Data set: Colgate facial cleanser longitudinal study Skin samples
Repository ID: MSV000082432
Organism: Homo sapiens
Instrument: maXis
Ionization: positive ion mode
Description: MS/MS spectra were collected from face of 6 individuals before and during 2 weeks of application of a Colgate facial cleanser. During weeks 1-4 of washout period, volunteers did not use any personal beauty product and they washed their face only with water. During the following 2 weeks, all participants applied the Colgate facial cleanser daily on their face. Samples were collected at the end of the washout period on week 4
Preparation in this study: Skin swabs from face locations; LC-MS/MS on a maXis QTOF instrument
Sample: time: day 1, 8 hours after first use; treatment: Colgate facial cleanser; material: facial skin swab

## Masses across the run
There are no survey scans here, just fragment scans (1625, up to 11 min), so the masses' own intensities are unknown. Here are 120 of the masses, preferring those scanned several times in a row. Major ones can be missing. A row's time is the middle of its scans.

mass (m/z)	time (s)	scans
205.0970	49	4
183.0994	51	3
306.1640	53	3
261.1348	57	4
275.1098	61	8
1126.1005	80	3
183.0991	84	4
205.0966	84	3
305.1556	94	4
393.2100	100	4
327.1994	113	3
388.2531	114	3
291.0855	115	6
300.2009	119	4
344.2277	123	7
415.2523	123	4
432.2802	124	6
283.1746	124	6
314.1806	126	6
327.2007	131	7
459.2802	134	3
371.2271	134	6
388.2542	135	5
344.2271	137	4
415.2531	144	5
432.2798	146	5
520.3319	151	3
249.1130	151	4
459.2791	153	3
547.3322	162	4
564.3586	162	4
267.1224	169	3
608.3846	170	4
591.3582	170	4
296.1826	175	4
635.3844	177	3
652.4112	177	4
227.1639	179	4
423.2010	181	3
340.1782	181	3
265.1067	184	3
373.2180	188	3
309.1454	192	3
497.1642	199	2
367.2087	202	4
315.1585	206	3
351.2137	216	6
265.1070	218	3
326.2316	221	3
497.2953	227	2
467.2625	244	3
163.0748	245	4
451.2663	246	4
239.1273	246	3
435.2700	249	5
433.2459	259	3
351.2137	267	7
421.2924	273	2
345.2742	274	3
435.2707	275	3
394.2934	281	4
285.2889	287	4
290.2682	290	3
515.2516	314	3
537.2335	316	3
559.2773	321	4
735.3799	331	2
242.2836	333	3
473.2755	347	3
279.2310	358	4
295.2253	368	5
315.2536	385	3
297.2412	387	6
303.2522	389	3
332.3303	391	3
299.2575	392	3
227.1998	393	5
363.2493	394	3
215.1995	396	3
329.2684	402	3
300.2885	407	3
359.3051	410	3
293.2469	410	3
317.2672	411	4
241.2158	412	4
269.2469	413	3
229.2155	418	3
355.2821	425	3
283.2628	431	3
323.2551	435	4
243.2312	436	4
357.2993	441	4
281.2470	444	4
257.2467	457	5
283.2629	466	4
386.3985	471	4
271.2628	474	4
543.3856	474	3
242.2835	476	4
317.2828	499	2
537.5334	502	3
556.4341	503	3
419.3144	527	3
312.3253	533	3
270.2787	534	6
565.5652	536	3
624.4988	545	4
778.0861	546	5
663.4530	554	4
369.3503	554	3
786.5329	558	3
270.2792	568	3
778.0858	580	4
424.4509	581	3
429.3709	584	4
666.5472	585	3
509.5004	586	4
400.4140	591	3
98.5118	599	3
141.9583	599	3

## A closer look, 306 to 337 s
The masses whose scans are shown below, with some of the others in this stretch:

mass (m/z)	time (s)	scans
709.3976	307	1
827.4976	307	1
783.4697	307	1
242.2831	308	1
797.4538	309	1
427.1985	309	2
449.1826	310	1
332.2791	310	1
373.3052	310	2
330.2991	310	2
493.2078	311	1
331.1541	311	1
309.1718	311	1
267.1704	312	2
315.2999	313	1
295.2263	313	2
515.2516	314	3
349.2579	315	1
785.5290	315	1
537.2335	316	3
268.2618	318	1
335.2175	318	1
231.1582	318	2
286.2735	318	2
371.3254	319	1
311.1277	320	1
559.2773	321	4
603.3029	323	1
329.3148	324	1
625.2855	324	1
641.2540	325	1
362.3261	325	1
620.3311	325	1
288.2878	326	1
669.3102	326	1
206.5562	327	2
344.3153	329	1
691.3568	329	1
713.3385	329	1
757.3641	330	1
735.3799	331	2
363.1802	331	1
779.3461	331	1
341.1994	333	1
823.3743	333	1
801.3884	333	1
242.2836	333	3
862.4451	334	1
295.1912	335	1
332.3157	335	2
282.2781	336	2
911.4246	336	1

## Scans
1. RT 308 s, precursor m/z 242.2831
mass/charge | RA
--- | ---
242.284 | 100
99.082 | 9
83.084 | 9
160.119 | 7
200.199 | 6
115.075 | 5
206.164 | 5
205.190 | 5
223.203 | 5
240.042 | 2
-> Tentative composition C16H36N+.

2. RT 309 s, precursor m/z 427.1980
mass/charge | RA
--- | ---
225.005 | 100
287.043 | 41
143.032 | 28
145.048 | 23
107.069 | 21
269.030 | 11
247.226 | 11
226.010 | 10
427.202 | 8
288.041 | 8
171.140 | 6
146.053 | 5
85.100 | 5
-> Likely formula C18H34O9S ([M+H]+, ion C18H35O9S+). Confidence 0.95. Likely class: Fatty Acyls.
Ranked candidates for C18H34O9S [M+H]+:
0.09 CCCCCCCCCCOCCOCCOC(=O)CC(C(=O)O)S(=O)(=O)O (in silico)
0.09 CCCCCCCCCCOCCOCCOC(=O)C(CC(=O)O)S(=O)(=O)O (in silico)
0.82 not listed
Annotated peaks:
m/z 85.100 C6H13+
m/z 107.069 C4H11O3+
m/z 145.048 C6H9O4+
m/z 225.005 C6H9O7S+
m/z 247.226 C14H31O3+
m/z 269.030 C8H13O8S+
m/z 287.043 C8H15O9S+
m/z 427.202 C18H35O9S+ precursor

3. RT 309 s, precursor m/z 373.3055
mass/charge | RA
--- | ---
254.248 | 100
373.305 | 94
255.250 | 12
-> Likely CCCCCCCCCCCCCC(=O)NCCN(CCO)CC(=O)O or a close isomer (C20H40N2O4, [M+H]+). Confidence 0.81. Likely class: Carboxylic acids and derivatives.
Annotated peaks:
m/z 254.248 C16H32NO+
m/z 373.305 C20H41N2O4+ precursor

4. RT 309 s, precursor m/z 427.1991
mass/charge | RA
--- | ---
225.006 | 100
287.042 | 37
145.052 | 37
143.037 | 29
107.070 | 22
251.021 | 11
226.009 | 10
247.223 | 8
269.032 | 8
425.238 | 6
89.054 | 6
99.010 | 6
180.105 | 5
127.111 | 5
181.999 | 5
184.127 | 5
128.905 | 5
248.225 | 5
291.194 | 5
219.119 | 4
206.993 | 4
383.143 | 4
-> Likely formula C18H34O9S ([M+H]+, ion C18H35O9S+). Confidence 0.94. Likely class: Fatty Acyls.
Ranked candidates for C18H34O9S [M+H]+:
0.09 CCCCCCCCCCOCCOCCOC(=O)CC(C(=O)O)S(=O)(=O)O (in silico)
0.09 CCCCCCCCCCOCCOCCOC(=O)C(CC(=O)O)S(=O)(=O)O (in silico)
0.82 not listed
Annotated peaks:
m/z 107.070 C4H11O3+
m/z 127.111 C8H15O+
m/z 219.119 C14H19S+
m/z 225.006 C6H9O7S+
m/z 269.032 C8H13O8S+
m/z 287.042 C8H15O9S+

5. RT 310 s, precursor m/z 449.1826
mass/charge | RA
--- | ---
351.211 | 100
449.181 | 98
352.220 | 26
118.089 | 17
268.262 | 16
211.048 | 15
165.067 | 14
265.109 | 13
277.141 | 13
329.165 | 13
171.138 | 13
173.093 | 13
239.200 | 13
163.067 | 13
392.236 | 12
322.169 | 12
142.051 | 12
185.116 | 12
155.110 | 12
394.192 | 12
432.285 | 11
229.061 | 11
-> Elutes with scan 2, and together they fit one molecule, C18H34O9S, as [M+H]+ there and [M+Na]+ here. The ion is then C18H34NaO9S+.
Annotated peaks:
m/z 171.138 C10H19O2+
m/z 239.200 C15H27O2+
m/z 265.109 C11H21O5S+
m/z 329.165 C13H29O7S+
m/z 351.211 C18H32NaO5+ (H2O4S lost)
m/z 449.181 C18H34NaO9S+ precursor

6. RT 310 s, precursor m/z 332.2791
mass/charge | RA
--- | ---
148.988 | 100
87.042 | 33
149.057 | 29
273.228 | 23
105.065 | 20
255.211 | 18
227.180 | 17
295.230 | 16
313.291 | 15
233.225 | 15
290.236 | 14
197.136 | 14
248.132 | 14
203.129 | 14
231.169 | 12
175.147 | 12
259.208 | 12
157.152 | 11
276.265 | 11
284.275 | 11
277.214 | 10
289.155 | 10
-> Tentative composition C18H38NO4+. This scan alone may not settle the call. Much of the strong signal is not assigned to this ion.

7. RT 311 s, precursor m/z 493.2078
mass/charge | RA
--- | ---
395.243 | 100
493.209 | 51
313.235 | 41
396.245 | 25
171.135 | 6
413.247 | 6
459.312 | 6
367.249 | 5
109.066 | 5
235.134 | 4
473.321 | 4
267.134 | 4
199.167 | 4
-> Likely formula C20H38O10S ([M+Na]+, ion C20H38NaO10S+). Confidence 0.91.
Annotated peaks:
m/z 109.066 C7H9O+
m/z 395.243 C20H36NaO6+ (H2O4S lost)
m/z 413.247 C20H38NaO7+ (SO3 lost)
m/z 493.209 C20H38NaO10S+ precursor

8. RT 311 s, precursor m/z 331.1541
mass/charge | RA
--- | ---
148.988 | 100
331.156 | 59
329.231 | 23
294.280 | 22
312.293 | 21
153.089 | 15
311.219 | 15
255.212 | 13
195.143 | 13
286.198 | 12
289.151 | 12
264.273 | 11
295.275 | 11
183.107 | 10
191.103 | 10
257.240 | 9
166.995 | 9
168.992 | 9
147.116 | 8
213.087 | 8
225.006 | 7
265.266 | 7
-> Tentative composition C14H28NaO5S+. This scan alone may not settle the call.

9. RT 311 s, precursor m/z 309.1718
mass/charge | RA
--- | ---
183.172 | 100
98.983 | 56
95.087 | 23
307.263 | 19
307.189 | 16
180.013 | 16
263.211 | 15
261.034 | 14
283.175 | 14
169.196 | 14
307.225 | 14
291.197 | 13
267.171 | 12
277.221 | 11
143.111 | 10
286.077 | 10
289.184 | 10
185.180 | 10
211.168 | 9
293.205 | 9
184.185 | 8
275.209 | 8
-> Tentative composition C14H29O5S+. This scan alone may not settle the call. Much of the strong signal is not assigned to this ion.

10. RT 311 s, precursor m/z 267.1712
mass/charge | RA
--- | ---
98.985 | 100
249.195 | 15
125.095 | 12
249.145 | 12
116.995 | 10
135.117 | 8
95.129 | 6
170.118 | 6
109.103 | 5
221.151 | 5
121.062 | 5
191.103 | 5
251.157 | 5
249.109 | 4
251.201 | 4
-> Likely formula C12H27O4P ([M+H]+, ion C12H28O4P+). Confidence 0.91. Likely class: Organic phosphoric acids and derivatives.
Ranked candidates for C12H27O4P [M+H]+:
0.15 Tributyl phosphate, CCCCOP(=O)(OCCCC)OCCCC
0.85 not listed
Annotated peaks:
m/z 98.985 H4O4P+
m/z 135.117 C10H15+

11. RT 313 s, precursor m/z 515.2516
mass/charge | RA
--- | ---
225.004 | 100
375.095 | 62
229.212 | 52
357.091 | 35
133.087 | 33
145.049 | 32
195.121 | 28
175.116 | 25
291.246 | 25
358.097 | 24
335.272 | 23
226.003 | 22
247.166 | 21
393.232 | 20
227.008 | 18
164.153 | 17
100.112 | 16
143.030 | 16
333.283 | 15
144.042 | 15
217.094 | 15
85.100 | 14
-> Tentative composition C22H43O11S+. This scan alone may not settle the call.

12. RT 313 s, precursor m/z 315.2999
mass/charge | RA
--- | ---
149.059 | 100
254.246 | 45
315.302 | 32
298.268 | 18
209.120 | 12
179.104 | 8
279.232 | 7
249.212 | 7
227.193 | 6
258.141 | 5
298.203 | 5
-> Tentative composition C18H39N2O2+. This scan alone may not settle the call.

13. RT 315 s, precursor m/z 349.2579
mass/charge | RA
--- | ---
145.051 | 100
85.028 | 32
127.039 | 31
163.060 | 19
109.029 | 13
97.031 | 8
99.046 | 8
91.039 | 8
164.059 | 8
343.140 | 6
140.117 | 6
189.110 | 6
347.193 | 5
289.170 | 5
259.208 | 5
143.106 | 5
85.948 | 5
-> Tentative composition C18H37O6+. This scan alone may not settle the call.

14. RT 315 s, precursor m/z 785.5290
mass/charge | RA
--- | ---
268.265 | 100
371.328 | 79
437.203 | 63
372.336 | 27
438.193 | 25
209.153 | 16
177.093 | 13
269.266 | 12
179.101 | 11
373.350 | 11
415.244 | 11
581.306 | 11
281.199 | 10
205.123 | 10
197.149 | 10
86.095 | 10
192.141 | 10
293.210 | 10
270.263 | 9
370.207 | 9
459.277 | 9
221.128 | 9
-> Fragments with one fitting formula: 86.095 C5H12N+.

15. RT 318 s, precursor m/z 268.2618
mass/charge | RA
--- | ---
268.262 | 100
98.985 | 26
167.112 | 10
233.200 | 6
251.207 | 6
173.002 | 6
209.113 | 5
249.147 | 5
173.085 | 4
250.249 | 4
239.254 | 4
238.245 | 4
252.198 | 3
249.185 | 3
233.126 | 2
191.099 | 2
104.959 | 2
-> Tentative composition C17H34NO+. This scan alone may not settle the call.

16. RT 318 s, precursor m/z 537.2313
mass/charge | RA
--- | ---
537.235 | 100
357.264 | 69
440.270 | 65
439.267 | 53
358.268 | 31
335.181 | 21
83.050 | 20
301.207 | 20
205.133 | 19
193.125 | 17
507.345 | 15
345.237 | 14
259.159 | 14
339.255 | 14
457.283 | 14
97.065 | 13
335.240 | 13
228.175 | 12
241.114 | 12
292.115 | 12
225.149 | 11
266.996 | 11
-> Tentative composition C22H42NaO11S+. This scan alone may not settle the call. Confidence 0.65.
Annotated peaks:
m/z 83.050 C5H7O+
m/z 97.065 C6H9O+
m/z 193.125 C9H21O2S+
m/z 225.149 C13H21O3+
m/z 339.255 C20H35O4+
m/z 357.264 C20H37O5+
m/z 439.267 C22H40NaO7+ (H2O4S lost)
m/z 537.235 C22H42NaO11S+ precursor

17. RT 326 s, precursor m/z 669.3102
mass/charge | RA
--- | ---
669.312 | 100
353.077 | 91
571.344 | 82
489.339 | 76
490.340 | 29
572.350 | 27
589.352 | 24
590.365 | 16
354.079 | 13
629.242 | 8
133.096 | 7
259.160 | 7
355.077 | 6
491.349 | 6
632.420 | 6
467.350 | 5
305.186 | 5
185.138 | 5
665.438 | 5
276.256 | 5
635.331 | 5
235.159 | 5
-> Neutral losses: SO3 to 589.352. Fragments with one fitting formula: 133.096 C5H13N2O2+.

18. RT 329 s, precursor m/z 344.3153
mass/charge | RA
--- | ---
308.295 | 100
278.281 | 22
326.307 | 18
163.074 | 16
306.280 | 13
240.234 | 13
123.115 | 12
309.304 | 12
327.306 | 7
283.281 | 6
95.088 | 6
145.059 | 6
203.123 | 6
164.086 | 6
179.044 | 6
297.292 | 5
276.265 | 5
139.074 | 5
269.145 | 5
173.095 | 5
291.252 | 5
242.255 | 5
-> Ion formula C20H42NO3+; adduct and structure open. Confidence 0.99.
Annotated peaks:
m/z 123.115 C9H15+
m/z 240.234 C15H30NO+
m/z 308.295 C20H38NO+ (2 H2O lost)
m/z 326.307 C20H40NO2+ (H2O lost)

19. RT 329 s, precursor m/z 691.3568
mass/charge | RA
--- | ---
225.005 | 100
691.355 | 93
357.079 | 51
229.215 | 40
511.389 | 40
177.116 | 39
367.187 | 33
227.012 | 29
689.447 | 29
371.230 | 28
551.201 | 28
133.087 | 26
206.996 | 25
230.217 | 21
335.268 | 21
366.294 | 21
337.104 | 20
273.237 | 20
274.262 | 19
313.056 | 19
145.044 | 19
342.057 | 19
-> Not annotated.

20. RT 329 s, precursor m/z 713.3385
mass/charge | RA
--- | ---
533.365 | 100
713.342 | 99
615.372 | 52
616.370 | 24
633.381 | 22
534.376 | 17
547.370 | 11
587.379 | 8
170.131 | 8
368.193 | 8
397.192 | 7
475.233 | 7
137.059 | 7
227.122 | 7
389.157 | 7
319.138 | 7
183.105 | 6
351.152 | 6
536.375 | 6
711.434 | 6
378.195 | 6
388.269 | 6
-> Tentative composition C35H53O15+. Another ion of the same compound would help confirm this. Much of the strong signal is not assigned to this ion.

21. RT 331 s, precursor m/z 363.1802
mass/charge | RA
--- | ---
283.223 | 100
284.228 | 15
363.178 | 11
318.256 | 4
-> Likely formula C15H32O6S ([M+Na]+, ion C15H32NaO6S+). This scan alone may not settle the call. Confidence 0.80.
Ranked candidates for C15H32O6S [M+Na]+:
0.18 2-(2-undecoxyethoxy)ethyl hydrogen sulfate, CCCCCCCCCCCOCCOCCOS(=O)(=O)O
0.09 (3-dodecoxy-2-hydroxypropyl) hydrogen sulfate, CCCCCCCCCCCCOCC(O)COS(=O)(=O)O
0.03 (2-dodecoxy-3-hydroxypropyl) hydrogen sulfate, CCCCCCCCCCCCOC(CO)COS(=O)(=O)O
0.70 not listed
Annotated peaks:
m/z 283.223 C15H32NaO3+ (SO3 lost)
m/z 363.178 C15H32NaO6S+ precursor

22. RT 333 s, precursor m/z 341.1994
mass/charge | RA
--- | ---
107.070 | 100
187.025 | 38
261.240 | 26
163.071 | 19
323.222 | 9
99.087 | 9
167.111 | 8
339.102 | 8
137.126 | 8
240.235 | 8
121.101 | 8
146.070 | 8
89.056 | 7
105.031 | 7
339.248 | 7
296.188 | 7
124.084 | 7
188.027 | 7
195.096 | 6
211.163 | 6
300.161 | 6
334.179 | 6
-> Elutes with scan 21, and the two masses fit one molecule, C15H32O6S, as [M+Na]+ there and [M+H]+ here. Tentatively 2-(2-undecoxyethoxy)ethyl hydrogen sulfate, CCCCCCCCCCCOCCOCCOS(=O)(=O)O or a related isomer (C15H32O6S, [M+H]+). Confidence 0.54. Likely class: Organic sulfuric acids and derivatives. This scan alone may not settle the call.
Annotated peaks:
m/z 107.070 C4H11O3+
m/z 121.101 C9H13+

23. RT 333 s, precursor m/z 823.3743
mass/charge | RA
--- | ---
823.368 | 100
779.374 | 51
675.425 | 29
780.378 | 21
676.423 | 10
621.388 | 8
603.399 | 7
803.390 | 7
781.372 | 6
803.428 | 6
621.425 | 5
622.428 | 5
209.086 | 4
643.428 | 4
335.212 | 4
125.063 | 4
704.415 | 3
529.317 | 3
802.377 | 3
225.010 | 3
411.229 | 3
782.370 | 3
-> Tentative composition C39H60NaO17+. This scan alone may not settle the call.

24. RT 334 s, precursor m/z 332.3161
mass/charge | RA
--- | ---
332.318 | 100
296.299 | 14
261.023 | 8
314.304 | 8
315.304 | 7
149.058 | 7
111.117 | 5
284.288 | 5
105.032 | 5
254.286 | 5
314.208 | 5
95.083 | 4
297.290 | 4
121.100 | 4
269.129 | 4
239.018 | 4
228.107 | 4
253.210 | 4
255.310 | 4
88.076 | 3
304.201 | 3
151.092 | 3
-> Tentative composition C19H42NO3+. This scan alone may not settle the call.

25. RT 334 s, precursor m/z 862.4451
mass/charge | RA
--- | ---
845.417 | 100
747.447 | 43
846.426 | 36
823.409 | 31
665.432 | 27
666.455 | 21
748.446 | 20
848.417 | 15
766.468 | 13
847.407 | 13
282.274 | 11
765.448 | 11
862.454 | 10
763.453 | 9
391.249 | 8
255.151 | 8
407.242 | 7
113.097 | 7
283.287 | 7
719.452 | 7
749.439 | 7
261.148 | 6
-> Neutral losses: NH3 to 845.417. Fragments with one fitting formula: 113.097 C7H13O+.

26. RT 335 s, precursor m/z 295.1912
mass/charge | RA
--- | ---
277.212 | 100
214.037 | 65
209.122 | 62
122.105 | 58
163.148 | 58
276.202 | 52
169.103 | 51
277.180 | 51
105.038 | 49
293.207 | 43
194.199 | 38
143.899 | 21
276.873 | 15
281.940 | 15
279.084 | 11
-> Neutral losses: H2O to 277.180, C5H8O4 to 163.148. Fragments with one fitting formula: 163.148 C12H19+.

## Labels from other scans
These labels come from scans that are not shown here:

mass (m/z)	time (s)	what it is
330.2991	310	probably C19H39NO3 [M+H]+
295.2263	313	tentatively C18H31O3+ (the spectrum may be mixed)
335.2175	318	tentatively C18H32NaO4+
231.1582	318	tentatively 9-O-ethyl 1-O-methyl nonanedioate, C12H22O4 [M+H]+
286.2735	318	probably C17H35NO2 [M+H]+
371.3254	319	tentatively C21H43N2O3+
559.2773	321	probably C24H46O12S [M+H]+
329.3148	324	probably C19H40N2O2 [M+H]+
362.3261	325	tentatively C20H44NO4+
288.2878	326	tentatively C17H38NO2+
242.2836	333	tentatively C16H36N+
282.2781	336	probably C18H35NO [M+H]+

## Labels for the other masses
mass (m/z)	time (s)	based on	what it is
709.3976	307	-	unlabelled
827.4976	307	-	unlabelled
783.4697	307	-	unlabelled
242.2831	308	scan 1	tentatively C16H36N+
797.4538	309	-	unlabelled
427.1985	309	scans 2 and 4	probably C18H34O9S [M+H]+
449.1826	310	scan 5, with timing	probably [M+Na]+ of the molecule that gives 427.1985 (C18H34O9S)
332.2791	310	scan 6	tentatively C18H38NO4+ (the spectrum may be mixed)
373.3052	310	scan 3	likely CCCCCCCCCCCCCC(=O)NCCN(CCO)CC(=O)O or an isomer, C20H40N2O4 [M+H]+, usually a lab contaminant
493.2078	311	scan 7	probably C20H38O10S [M+Na]+
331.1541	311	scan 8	tentatively C14H28NaO5S+
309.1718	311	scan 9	tentatively C14H29O5S+ (the spectrum may be mixed)
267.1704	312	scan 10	probably C12H27O4P [M+H]+
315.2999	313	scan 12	tentatively C18H39N2O2+
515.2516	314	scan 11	tentatively C22H43O11S+
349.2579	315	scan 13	tentatively C18H37O6+
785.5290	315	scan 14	unlabelled
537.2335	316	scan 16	tentatively C22H42NaO11S+
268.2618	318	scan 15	tentatively C17H34NO+
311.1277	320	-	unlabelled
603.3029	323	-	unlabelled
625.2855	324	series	probably a PEG-type polymer or detergent, in a series 44.026 Da apart in neutral mass
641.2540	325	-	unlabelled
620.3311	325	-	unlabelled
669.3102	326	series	probably a PEG-type polymer or detergent, in a series 44.026 Da apart in neutral mass
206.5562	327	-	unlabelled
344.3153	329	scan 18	C20H42NO3+
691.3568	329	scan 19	unlabelled
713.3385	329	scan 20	tentatively C35H53O15+ (the spectrum may be mixed), in a PEG-type series, so probably a contaminant
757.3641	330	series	probably a PEG-type polymer or detergent, in a series 44.026 Da apart in neutral mass
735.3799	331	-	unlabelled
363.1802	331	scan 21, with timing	probably [M+Na]+ of the molecule that gives 341.1994 (tentatively 2-(2-undecoxyethoxy)ethyl hydrogen sulfate or an isomer), usually a lab contaminant
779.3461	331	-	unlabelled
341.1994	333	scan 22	tentatively 2-(2-undecoxyethoxy)ethyl hydrogen sulfate or an isomer, C15H32O6S [M+H]+, usually a lab contaminant
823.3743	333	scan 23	tentatively C39H60NaO17+
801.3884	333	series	probably a PEG-type polymer or detergent, in a series 44.026 Da apart in neutral mass
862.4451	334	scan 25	unlabelled
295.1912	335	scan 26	unlabelled
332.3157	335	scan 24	tentatively C19H42NO3+
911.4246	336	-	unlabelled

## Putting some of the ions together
- At 309 s, 2 masses probably come from one molecule, C18H34O9S: 427.1985 [M+H]+ and 449.1826 [M+Na]+.
- At 333 s, 2 masses probably come from one molecule, tentatively 2-(2-undecoxyethoxy)ethyl hydrogen sulfate or an isomer (C15H32O6S), usually a lab contaminant: 341.1994 [M+H]+ and 363.1802 [M+Na]+.